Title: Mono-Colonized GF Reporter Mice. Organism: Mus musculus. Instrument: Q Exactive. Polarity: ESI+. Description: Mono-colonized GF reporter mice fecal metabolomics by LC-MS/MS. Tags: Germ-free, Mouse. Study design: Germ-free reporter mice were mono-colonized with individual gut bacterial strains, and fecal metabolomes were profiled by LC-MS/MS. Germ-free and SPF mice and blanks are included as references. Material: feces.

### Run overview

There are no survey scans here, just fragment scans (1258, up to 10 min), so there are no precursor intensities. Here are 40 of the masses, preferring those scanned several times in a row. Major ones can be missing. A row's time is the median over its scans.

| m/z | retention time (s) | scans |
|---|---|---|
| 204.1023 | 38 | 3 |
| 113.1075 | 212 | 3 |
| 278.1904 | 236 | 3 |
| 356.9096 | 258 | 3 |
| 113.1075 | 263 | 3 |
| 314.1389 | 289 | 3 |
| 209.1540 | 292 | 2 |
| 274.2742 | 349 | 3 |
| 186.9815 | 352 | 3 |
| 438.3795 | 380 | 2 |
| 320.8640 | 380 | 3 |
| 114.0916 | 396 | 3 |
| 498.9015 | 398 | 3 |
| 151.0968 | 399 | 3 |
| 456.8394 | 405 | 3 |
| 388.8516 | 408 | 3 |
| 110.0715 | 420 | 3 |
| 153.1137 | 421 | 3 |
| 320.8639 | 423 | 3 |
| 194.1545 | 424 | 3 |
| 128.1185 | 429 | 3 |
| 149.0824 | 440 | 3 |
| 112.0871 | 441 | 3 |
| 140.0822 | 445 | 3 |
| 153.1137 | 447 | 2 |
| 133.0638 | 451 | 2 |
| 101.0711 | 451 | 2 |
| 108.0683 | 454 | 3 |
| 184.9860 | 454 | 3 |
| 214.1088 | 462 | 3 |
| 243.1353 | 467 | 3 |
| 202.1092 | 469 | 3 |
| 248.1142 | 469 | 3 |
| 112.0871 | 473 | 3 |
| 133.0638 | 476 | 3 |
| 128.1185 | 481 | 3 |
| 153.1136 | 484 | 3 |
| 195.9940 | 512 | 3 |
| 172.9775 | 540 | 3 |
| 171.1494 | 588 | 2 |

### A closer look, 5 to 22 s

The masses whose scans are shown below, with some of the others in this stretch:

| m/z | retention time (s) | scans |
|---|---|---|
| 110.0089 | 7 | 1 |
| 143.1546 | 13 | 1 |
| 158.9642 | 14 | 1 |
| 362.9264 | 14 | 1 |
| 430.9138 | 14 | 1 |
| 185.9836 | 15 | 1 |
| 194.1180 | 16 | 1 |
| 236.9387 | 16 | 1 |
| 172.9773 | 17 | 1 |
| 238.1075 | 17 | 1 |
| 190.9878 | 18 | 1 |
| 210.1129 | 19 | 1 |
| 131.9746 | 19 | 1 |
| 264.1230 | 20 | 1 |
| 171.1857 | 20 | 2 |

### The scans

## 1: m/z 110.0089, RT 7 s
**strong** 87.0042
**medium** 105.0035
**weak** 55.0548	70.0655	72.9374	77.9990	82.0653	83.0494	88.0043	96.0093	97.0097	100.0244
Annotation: Probably not a sample metabolite as such: magnesium adduct ion, MgC3H4NO2+. Estimated probability 0.94.

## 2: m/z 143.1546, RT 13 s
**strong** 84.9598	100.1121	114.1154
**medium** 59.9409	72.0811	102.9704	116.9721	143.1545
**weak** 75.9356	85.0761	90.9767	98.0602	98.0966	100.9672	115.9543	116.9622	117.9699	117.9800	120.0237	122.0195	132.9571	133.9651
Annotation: Ion formula probably C8H19N2+. A better scan would help confirm this. Some main peaks are unassigned, so the spectrum may be mixed.

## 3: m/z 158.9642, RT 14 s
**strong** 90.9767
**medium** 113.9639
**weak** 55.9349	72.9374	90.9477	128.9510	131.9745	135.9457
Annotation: Likely salt cluster ion. Estimated probability 0.80.

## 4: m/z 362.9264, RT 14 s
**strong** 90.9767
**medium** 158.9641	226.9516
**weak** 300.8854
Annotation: Likely salt cluster ion. Estimated probability 0.94.

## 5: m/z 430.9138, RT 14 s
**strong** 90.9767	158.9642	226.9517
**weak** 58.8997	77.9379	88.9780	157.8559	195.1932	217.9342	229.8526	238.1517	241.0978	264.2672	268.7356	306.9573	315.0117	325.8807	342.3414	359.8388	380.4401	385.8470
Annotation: Likely salt cluster ion. Estimated probability 0.84.

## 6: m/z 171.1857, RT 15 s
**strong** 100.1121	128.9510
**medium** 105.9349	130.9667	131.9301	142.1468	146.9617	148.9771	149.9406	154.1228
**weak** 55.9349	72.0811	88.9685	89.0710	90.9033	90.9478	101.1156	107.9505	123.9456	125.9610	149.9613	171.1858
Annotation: Likely formula C10H22N2 ([M+H]+, ion C10H23N2+). Some main peaks are unassigned, so the spectrum may be mixed.

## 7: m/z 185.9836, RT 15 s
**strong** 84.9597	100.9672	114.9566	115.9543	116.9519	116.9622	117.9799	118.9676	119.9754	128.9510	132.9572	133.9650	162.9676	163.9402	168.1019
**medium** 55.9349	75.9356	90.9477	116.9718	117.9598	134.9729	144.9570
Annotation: Likely inorganic or metal-containing ion. Estimated probability 0.80.

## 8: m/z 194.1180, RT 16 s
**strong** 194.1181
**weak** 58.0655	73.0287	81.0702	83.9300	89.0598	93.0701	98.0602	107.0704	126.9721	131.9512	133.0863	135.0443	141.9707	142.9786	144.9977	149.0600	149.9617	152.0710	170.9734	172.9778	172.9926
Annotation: Likely formula C11H15NO2 ([M+H]+, ion C11H16NO2+). Estimated probability 0.83.
Peaks: 194.1181: precursor | 152.0710: C8H10NO2+ | 149.0600: C9H9O2+ | 135.0443: C8H7O2+ | 98.0602: C5H8NO+ | 93.0701: C7H9+ | 81.0702: C6H9+ | 73.0287: C3H5O2+ | 58.0655: C3H8N+

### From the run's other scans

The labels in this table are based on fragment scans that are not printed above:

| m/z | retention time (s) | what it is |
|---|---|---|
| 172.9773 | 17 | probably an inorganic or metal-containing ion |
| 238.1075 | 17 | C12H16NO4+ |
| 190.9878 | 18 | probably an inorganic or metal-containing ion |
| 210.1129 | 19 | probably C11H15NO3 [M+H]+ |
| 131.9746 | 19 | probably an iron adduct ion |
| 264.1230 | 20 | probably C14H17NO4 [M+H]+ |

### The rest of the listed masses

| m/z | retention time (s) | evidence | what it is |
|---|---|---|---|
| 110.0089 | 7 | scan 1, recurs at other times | probably a magnesium adduct ion (perhaps background, or a peak's tail) |
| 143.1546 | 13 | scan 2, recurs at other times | tentatively C8H19N2+ (the spectrum may be mixed) (perhaps background, or a peak's tail) |
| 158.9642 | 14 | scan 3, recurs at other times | probably a salt cluster ion (perhaps background, or a peak's tail) |
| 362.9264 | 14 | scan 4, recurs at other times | probably a salt cluster ion (perhaps background, or a peak's tail) |
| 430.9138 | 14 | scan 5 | probably a salt cluster ion |
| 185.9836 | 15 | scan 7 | probably an inorganic or metal-containing ion |
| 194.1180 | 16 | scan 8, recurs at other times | probably C11H15NO2 [M+H]+ (perhaps background, or a peak's tail) |
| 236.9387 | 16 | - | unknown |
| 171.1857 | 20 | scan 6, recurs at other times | probably C10H22N2 [M+H]+ (the spectrum may be mixed) (perhaps background, or a peak's tail) |